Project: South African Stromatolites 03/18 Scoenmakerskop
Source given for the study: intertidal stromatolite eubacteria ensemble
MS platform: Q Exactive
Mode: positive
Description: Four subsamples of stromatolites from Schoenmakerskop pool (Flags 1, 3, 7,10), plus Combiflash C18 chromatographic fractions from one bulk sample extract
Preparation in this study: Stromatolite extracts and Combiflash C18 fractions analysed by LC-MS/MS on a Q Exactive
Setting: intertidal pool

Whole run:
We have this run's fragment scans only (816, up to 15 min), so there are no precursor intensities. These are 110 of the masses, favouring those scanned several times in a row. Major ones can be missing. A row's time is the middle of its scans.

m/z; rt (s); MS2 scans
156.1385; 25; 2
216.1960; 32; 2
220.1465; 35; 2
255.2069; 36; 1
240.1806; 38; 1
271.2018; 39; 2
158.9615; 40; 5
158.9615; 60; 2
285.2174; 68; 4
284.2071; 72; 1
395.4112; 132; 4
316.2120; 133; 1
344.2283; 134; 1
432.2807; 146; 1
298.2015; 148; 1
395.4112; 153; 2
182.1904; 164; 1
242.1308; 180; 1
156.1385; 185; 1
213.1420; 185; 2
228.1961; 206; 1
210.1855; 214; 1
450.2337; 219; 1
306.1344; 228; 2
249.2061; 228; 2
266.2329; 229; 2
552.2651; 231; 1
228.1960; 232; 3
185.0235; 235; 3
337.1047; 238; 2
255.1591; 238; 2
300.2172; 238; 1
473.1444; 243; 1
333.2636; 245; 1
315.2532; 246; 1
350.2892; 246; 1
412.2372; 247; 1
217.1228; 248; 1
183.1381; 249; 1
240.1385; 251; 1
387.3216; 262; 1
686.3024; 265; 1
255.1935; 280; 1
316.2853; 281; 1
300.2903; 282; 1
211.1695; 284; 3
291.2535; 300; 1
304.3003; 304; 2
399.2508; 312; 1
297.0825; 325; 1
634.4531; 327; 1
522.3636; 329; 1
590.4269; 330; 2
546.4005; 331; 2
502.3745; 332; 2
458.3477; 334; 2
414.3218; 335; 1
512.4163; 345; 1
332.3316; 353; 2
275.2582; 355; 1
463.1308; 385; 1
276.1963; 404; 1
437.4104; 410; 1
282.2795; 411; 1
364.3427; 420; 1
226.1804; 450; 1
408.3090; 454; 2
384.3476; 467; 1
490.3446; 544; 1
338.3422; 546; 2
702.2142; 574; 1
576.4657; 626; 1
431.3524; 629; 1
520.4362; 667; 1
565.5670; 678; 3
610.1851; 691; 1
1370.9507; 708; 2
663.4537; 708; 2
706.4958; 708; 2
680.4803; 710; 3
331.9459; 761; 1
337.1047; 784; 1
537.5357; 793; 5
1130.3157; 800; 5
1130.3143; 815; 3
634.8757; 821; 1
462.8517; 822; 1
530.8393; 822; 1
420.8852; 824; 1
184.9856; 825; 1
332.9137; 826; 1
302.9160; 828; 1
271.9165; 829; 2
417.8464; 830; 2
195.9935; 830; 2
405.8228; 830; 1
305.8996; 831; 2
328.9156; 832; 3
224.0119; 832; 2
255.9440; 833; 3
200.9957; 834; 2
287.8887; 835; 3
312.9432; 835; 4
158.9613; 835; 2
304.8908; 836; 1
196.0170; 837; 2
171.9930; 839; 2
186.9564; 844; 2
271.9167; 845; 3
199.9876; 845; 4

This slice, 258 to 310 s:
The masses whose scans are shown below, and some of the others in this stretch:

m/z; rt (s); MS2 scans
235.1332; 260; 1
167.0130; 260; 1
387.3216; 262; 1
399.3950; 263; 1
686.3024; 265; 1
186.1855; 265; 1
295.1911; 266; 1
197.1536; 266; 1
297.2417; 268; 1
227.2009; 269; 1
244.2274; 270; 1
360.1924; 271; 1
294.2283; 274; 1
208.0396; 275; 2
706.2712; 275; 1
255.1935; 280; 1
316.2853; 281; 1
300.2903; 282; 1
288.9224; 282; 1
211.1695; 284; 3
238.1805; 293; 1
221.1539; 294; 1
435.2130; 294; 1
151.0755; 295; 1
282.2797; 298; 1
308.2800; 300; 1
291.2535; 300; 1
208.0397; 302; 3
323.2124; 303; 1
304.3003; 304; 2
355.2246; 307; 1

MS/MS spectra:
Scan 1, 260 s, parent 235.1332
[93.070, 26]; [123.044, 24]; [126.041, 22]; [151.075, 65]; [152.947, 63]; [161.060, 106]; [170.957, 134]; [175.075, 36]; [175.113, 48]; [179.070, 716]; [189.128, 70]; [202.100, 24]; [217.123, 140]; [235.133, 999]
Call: Composition C14H19O3+; not identified further. Estimated probability 1.00.
Annotated peaks:
  m/z 235.133 C14H19O3+ (precursor)
  m/z 217.123 C14H17O2+ loss of H2O
  m/z 189.128 C13H17O+ loss of CH2O2
  m/z 179.070 C10H11O3+ loss of C4H8
  m/z 175.113 C12H15O+ loss of C2H4O2
  m/z 175.075 C11H11O2+ loss of C3H8O
  m/z 161.060 C10H9O2+ loss of C4H10O
  m/z 151.075 C9H11O2+ loss of C5H8O

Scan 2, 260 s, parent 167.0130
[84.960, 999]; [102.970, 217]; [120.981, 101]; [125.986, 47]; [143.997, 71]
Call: Reads as inorganic or metal-containing ion. Estimated probability 0.80.

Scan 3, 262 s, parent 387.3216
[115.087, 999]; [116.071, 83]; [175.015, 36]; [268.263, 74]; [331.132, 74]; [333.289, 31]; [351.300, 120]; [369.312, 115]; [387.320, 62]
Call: [M+H]+ of C21H42N2O4; a weak lead is 3-hydroxyhexadecanoyl ornithine, CCCCCCCCCCCCCC(O)CC(=O)NC(CCCN)C(=O)O or something close to it. Estimated probability 0.62. Class: Carboxylic acids and derivatives.
Annotated peaks:
  m/z 387.320 C21H43N2O4+ (precursor)
  m/z 369.312 C21H41N2O3+ loss of H2O
  m/z 351.300 C21H39N2O2+ loss of 2 H2O
  m/z 268.263 C17H34NO+
  m/z 116.071 C5H10NO2+
  m/z 115.087 C5H11N2O+

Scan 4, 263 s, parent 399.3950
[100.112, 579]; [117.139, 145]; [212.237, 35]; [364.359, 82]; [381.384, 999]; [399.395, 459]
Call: Likely formula C24H50N2O2 ([M+H]+, ion C24H51N2O2+). Estimated probability 0.98. Class: Fatty Acyls.
Annotated peaks:
  m/z 399.395 C24H51N2O2+ (precursor)
  m/z 381.384 C24H49N2O+ loss of H2O
  m/z 364.359 C24H46NO+ loss of H2O + NH3
  m/z 117.139 C6H17N2+
  m/z 100.112 C6H14N+

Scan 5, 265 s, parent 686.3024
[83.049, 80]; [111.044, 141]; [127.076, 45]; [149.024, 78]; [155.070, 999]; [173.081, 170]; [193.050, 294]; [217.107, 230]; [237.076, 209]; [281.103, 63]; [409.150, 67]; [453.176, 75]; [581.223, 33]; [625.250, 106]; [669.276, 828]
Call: Likely formula C32H44O15 ([M+NH4]+, ion C32H48NO15+). Estimated probability 0.88. Class: Carboxylic acids and derivatives.
Annotated peaks:
  m/z 669.276 C32H45O15+ loss of NH3
  m/z 625.250 C30H41O14+ loss of C2H7NO
  m/z 453.176 C22H29O10+
  m/z 409.150 C20H25O9+
  m/z 281.103 C14H17O6+
  m/z 237.076 C12H13O5+
  m/z 217.107 C10H17O5+
  m/z 193.050 C10H9O4+
  m/z 173.081 C8H13O4+
  m/z 155.070 C8H11O3+
  m/z 149.024 C8H5O3+
  m/z 127.076 C7H11O2+
  m/z 111.044 C6H7O2+
  m/z 83.049 C5H7O+
Possible structures for C32H44O15 [M+NH4]+ (probability):
  O=C1CCCCC(=O)OCCOCCOC(=O)c2ccc(cc2)C(=O)OCCOCCOC(=O)CCCCC(=O)OCCOCCO1 (in silico) 0.06
  O=C1CCCCC(=O)OCCOCCOC(=O)c2ccccc2C(=O)OCCOCCOC(=O)CCCCC(=O)OCCOCCO1 (in silico) 0.05
  O=C1CCCCC(=O)OCCOCCOC(=O)c2cccc(c2)C(=O)OCCOCCOC(=O)CCCCC(=O)OCCOCCO1 (in silico) 0.04
  none of these 0.85

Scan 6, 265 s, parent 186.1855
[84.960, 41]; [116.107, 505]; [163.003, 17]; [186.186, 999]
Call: Likely formula C11H23NO ([M+H]+, ion C11H24NO+). Estimated probability 0.99.
Annotated peaks:
  m/z 186.186 C11H24NO+ (precursor)
  m/z 116.107 C6H14NO+ loss of C5H10
Possible structures for C11H23NO [M+H]+ (probability):
  CCC(C)CNC(=O)C(C)C(C)C (in silico) 0.20
  3-methyl-N-(2-methylbutyl)pentanamide, CCC(C)CNC(=O)CC(C)CC 0.05
  N-[(2S)-2-methylbutyl]hexanamide, CCCCCC(=O)NCC(C)CC 0.05
  N-pentylhexanamide, CCCCCNC(=O)CCCCC 0.03
  none of these 0.67

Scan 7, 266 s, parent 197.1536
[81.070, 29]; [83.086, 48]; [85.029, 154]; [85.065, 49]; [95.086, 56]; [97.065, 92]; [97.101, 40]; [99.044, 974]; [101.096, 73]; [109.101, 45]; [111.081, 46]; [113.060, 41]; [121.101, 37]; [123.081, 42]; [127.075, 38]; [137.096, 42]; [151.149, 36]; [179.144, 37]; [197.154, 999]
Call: Composition C12H21O2+; not identified further. Estimated probability 1.00.
Annotated peaks:
  m/z 197.154 C12H21O2+ (precursor)
  m/z 137.096 C9H13O+ loss of C3H8O
  m/z 123.081 C8H11O+ loss of C4H10O
  m/z 113.060 C6H9O2+ loss of C6H12
  m/z 111.081 C7H11O+ loss of C5H10O
  m/z 109.101 C8H13+ loss of C4H8O2
  m/z 101.096 C6H13O+ loss of C6H8O
  m/z 99.044 C5H7O2+ loss of C7H14
  m/z 97.101 C7H13+
  m/z 97.065 C6H9O+
  m/z 95.086 C7H11+
  m/z 85.065 C5H9O+
  m/z 85.029 C4H5O2+
  m/z 83.086 C6H11+

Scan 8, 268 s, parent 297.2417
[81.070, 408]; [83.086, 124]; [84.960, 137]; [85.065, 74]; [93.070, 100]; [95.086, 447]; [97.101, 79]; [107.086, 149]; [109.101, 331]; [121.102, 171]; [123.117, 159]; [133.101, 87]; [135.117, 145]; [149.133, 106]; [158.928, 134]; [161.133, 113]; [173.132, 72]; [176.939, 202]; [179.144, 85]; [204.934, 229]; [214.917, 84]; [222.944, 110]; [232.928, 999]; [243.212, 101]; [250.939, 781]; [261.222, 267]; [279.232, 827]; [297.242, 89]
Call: Composition C18H33O3+; not identified further. Estimated probability 0.97.
Annotated peaks:
  m/z 297.242 C18H33O3+ (precursor)
  m/z 279.232 C18H31O2+ loss of H2O
  m/z 261.222 C18H29O+ loss of 2 H2O
  m/z 243.212 C18H27+ loss of 3 H2O
  m/z 179.144 C12H19O+
  m/z 161.133 C12H17+
  m/z 149.133 C11H17+
  m/z 135.117 C10H15+
  m/z 133.101 C10H13+
  m/z 123.117 C9H15+
  m/z 121.102 C9H13+
  m/z 109.101 C8H13+
  m/z 107.086 C8H11+
  m/z 97.101 C7H13+
  m/z 95.086 C7H11+
  m/z 93.070 C7H9+
  m/z 85.065 C5H9O+
  m/z 83.086 C6H11+
  m/z 81.070 C6H9+

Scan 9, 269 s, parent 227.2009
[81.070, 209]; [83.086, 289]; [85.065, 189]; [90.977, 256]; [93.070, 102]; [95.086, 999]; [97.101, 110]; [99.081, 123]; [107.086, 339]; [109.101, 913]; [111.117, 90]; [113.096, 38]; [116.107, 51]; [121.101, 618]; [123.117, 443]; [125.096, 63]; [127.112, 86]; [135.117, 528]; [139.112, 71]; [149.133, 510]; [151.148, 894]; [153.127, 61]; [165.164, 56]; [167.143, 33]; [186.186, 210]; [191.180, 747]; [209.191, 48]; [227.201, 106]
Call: Composition C14H27O2+; not identified further. Estimated probability 1.00.
Annotated peaks:
  m/z 227.201 C14H27O2+ (precursor)
  m/z 209.191 C14H25O+ loss of H2O
  m/z 191.180 C14H23+ loss of 2 H2O
  m/z 165.164 C12H21+ loss of C2H6O2
  m/z 153.127 C10H17O+ loss of C4H10O
  m/z 151.148 C11H19+ loss of C3H8O2
  m/z 149.133 C11H17+
  m/z 139.112 C9H15O+ loss of C5H12O
  m/z 127.112 C8H15O+
  m/z 125.096 C8H13O+
  m/z 123.117 C9H15+
  m/z 121.101 C9H13+
  m/z 111.117 C8H15+
  m/z 109.101 C8H13+
  m/z 107.086 C8H11+
  m/z 99.081 C6H11O+
  m/z 97.101 C7H13+
  m/z 95.086 C7H11+
  m/z 93.070 C7H9+
  m/z 85.065 C5H9O+
  m/z 83.086 C6H11+
  m/z 81.070 C6H9+

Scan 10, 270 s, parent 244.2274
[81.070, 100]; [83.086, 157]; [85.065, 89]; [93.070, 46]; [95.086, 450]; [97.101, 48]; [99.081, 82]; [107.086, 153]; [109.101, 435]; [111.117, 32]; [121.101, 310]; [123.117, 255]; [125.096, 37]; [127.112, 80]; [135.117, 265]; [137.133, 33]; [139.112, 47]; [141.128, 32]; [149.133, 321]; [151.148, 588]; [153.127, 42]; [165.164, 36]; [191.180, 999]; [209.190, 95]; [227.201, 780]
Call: Composition C14H30NO2+; not identified further. Estimated probability 1.00.
Annotated peaks:
  m/z 227.201 C14H27O2+ loss of NH3
  m/z 209.190 C14H25O+ loss of H2O + NH3
  m/z 191.180 C14H23+ loss of 2 H2O + NH3
  m/z 151.148 C11H19+
  m/z 149.133 C11H17+
  m/z 127.112 C8H15O+
  m/z 123.117 C9H15+
  m/z 121.101 C9H13+
  m/z 109.101 C8H13+
  m/z 107.086 C8H11+
  m/z 99.081 C6H11O+
  m/z 97.101 C7H13+
  m/z 95.086 C7H11+
  m/z 93.070 C7H9+
  m/z 85.065 C5H9O+
  m/z 83.086 C6H11+
  m/z 81.070 C6H9+

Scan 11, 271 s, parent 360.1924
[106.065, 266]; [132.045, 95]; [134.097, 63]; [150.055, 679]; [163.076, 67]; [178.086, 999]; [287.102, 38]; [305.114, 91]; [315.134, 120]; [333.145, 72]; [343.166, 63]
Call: Likely CCOC(=O)Nc1ccc(Cc2ccc(NC(=O)OCC)cc2)cc1 (C19H22N2O4, [M+NH4]+). Estimated probability 0.72. Class: Benzene and substituted derivatives.
Annotated peaks:
  m/z 343.166 C19H23N2O4+ loss of NH3
  m/z 315.134 C17H19N2O4+ loss of C2H7N
  m/z 178.086 C10H12NO2+ from *Cc1ccc(NC(=O)OCC)cc1
  m/z 163.076 C10H11O2+
  m/z 150.055 C8H8NO2+
  m/z 134.097 C9H12N+
  m/z 132.045 C8H6NO+
  m/z 106.065 C7H8N+
Possible structures for C19H22N2O4 [M+NH4]+ (probability):
  CCOC(=O)Nc1ccc(Cc2ccc(NC(=O)OCC)cc2)cc1 0.72
  none of these 0.28

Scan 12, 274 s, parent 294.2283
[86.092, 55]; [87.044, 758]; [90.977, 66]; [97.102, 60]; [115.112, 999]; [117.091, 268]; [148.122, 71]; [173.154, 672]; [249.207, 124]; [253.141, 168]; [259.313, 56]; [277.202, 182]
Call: Likely formula C14H28O5 ([M+NH4]+, ion C14H32NO5+). Estimated probability 0.97.
Annotated peaks:
  m/z 277.202 C14H29O5+ loss of NH3
  m/z 249.207 C13H29O4+ loss of CH3NO
  m/z 173.154 C10H21O2+
  m/z 117.091 C6H13O2+
  m/z 115.112 C7H15O+
  m/z 97.102 C7H13+
  m/z 87.044 C4H7O2+
Possible structures for C14H28O5 [M+NH4]+ (probability):
  2-[2-(2-butoxypropoxy)propoxy]propyl formate, CCCCOC(C)COC(C)COC(C)COC=O 0.09
  CCCCOCC(C)OCC(C)OCC(C)OC=O (in silico) 0.07
  CCCCOCCCOCCCOCCCOC=O (in silico) 0.03
  2-[2-(2-butan-2-yloxypropoxy)propoxy]propyl formate, CCC(C)OC(C)COC(C)COC(C)COC=O 0.03
  none of these 0.78

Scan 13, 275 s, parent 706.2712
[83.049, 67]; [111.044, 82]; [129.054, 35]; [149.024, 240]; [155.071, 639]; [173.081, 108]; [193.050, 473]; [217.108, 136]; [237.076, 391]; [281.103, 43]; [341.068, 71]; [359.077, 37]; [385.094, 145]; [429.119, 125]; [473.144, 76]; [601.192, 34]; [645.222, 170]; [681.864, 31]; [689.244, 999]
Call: Likely formula C34H40O15 ([M+NH4]+, ion C34H44NO15+). Estimated probability 0.82. Class: Carboxylic acids and derivatives.
Annotated peaks:
  m/z 689.244 C34H41O15+ loss of NH3
  m/z 473.144 C24H25O10+
  m/z 429.119 C22H21O9+
  m/z 385.094 C20H17O8+
  m/z 281.103 C14H17O6+
  m/z 237.076 C12H13O5+
  m/z 217.108 C10H17O5+
  m/z 193.050 C10H9O4+
  m/z 173.081 C8H13O4+
  m/z 155.071 C8H11O3+
  m/z 149.024 C8H5O3+
  m/z 111.044 C6H7O2+
  m/z 83.049 C5H7O+

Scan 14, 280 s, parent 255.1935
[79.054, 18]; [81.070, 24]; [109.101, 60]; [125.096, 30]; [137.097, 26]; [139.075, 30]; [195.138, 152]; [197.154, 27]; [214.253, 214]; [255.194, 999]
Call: Low-mass fragments fit 79.054 C6H7+.

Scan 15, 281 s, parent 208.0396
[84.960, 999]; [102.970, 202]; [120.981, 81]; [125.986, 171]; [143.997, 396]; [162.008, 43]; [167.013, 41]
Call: Probably not a sample metabolite as such: calcium adduct ion, CaC7H10N3O2+. Estimated probability 0.80.

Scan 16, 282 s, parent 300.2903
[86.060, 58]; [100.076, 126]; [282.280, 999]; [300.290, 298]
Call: Tentatively the lipid SPB 18:1;O2 (C18H37NO2, [M+H]+). Estimated probability 0.59.
Annotated peaks:
  m/z 300.290 C18H38NO2+ (precursor)
  m/z 282.280 C18H36NO+ loss of H2O
  m/z 100.076 C5H10NO+
  m/z 86.060 C4H8NO+

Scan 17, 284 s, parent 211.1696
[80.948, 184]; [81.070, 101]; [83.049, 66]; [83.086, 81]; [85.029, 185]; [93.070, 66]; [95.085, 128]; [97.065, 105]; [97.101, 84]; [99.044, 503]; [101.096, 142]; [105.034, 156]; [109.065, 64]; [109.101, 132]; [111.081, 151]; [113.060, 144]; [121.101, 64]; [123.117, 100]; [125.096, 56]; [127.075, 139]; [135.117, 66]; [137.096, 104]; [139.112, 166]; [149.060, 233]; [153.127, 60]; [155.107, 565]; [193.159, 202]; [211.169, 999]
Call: Likely formula C13H22O2 ([M+H]+, ion C13H23O2+). Estimated probability 0.87.
Annotated peaks:
  m/z 211.169 C13H23O2+ (precursor)
  m/z 193.159 C13H21O+ loss of H2O
  m/z 155.107 C9H15O2+ loss of C4H8
  m/z 153.127 C10H17O+ loss of C3H6O
  m/z 139.112 C9H15O+ loss of C4H8O
  m/z 137.096 C9H13O+ loss of C4H10O
  m/z 135.117 C10H15+ loss of C3H8O2
  m/z 127.075 C7H11O2+ loss of C6H12
  m/z 125.096 C8H13O+ loss of C5H10O
  m/z 123.117 C9H15+ loss of C4H8O2
  m/z 121.101 C9H13+ loss of C4H10O2
  m/z 113.060 C6H9O2+ loss of C7H14
  m/z 111.081 C7H11O+
  m/z 109.101 C8H13+
  m/z 109.065 C7H9O+
  m/z 101.096 C6H13O+
  m/z 99.044 C5H7O2+
  m/z 97.101 C7H13+
  m/z 97.065 C6H9O+
  m/z 95.085 C7H11+
  m/z 93.070 C7H9+
  m/z 85.029 C4H5O2+
  m/z 83.086 C6H11+
  m/z 83.049 C5H7O+
  m/z 81.070 C6H9+
Possible structures for C13H22O2 [M+H]+ (probability):
  10-methyldodec-3-en-4-olide, CCC(C)CCCCCC1=CCC(=O)O1 0.07
  Cepanone, CCCCCCCCC1OC(C)=CC1=O 0.06
  none of these 0.87

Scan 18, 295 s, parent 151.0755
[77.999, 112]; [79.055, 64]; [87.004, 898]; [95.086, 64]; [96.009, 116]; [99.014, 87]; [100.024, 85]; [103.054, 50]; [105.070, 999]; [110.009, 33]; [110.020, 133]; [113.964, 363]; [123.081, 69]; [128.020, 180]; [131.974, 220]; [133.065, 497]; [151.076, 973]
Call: Composition C9H11O2+; not identified further. May be an in-source fragment.

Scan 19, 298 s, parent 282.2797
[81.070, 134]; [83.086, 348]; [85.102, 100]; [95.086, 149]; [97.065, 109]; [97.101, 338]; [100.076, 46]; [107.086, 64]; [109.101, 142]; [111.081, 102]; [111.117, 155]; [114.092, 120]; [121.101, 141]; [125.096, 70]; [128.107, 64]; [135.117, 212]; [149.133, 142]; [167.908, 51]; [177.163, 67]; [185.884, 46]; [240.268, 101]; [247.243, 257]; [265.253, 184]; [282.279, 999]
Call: Tentatively the lipid FA 18:1 amide (C18H35NO, [M+H]+). Estimated probability 0.51.
Annotated peaks:
  m/z 282.279 C18H36NO+ (precursor)
  m/z 265.253 C18H33O+ loss of NH3
  m/z 247.243 C18H31+ loss of H2O + NH3
  m/z 240.268 C16H34N+ loss of C2H2O
  m/z 149.133 C11H17+
  m/z 135.117 C10H15+
  m/z 128.107 C7H14NO+
  m/z 125.096 C8H13O+
  m/z 121.101 C9H13+
  m/z 114.092 C6H12NO+
  m/z 111.117 C8H15+
  m/z 111.081 C7H11O+
  m/z 109.101 C8H13+
  m/z 107.086 C8H11+
  m/z 100.076 C5H10NO+
  m/z 97.101 C7H13+
  m/z 97.065 C6H9O+
  m/z 95.086 C7H11+
  m/z 85.102 C6H13+
  m/z 83.086 C6H11+
  m/z 81.070 C6H9+

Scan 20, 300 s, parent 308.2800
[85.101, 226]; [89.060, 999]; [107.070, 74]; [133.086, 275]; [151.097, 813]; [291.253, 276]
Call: [M+NH4]+ of C16H34O4; a weak lead is 2-[2-(2-decoxyethoxy)ethoxy]ethanol, CCCCCCCCCCOCCOCCOCCO or something close to it. Estimated probability 0.56. Class: Organooxygen compounds.
Annotated peaks:
  m/z 291.253 C16H35O4+ loss of NH3
  m/z 151.097 C6H15O4+
  m/z 107.070 C4H11O3+
  m/z 85.101 C6H13+

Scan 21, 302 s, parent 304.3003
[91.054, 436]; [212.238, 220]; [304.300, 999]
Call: [M]+ of C21H38N; probably Benzododecinium, CCCCCCCCCCCC[N+](C)(C)Cc1ccccc1 or a near isomer. Estimated probability 0.82. Class: Benzene and substituted derivatives.
Annotated peaks:
  m/z 304.300 C21H38N+ (precursor)
  m/z 212.238 C14H30N+ loss of C7H8
  m/z 91.054 C7H7+

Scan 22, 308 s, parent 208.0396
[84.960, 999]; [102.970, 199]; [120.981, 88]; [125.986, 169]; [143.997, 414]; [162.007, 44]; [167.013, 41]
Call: Probably not a sample metabolite as such: calcium adduct ion, CaC7H10N3O2+. Estimated probability 0.80.

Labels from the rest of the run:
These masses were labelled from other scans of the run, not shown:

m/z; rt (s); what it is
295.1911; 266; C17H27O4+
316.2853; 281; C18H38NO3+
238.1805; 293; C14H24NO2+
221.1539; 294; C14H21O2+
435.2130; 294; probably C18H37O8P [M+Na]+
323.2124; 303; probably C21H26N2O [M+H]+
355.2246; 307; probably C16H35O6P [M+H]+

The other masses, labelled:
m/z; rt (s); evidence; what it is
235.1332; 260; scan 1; C14H19O3+
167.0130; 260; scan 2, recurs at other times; probably an inorganic or metal-containing ion (perhaps background, or a peak's tail)
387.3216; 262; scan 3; tentatively 3-hydroxyhexadecanoyl ornithine or an isomer, C21H42N2O4 [M+H]+
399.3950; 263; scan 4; probably C24H50N2O2 [M+H]+
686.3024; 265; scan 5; probably C32H44O15 [M+NH4]+
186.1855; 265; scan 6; probably C11H23NO [M+H]+
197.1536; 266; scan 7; C12H21O2+
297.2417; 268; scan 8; C18H33O3+
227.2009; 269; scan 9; C14H27O2+
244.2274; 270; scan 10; C14H30NO2+
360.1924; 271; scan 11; likely CCOC(=O)Nc1ccc(Cc2ccc(NC(=O)OCC)cc2)cc1, C19H22N2O4 [M+NH4]+, usually a lab contaminant
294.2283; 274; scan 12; probably C14H28O5 [M+NH4]+
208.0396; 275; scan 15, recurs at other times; probably a calcium adduct ion (perhaps background, or a peak's tail)
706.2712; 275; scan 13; probably C34H40O15 [M+NH4]+
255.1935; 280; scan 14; unlabelled
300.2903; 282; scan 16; tentatively SPB 18:1;O2, C18H37NO2 [M+H]+
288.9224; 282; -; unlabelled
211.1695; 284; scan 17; probably C13H22O2 [M+H]+
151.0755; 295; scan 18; probably C9H11O2+
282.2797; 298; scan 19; tentatively FA 18:1 amide, C18H35NO [M+H]+, usually a lab contaminant
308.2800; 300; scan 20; tentatively 2-[2-(2-decoxyethoxy)ethoxy]ethanol or an isomer, C16H34O4 [M+NH4]+, usually a lab contaminant
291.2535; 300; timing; probably [M+H]+ of the molecule that gives 308.2800 (tentatively 2-[2-(2-decoxyethoxy)ethoxy]ethanol or an isomer), usually a lab contaminant
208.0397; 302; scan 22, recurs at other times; probably a calcium adduct ion (perhaps background, or a peak's tail)
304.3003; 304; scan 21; likely Benzododecinium or an isomer, C21H38N [M]+, usually a lab contaminant

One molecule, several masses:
- At 300 s, 2 masses probably come from one molecule, tentatively 2-[2-(2-decoxyethoxy)ethoxy]ethanol or an isomer (C16H34O4), usually a lab contaminant: 308.2800 [M+NH4]+ and 291.2535 [M+H]+.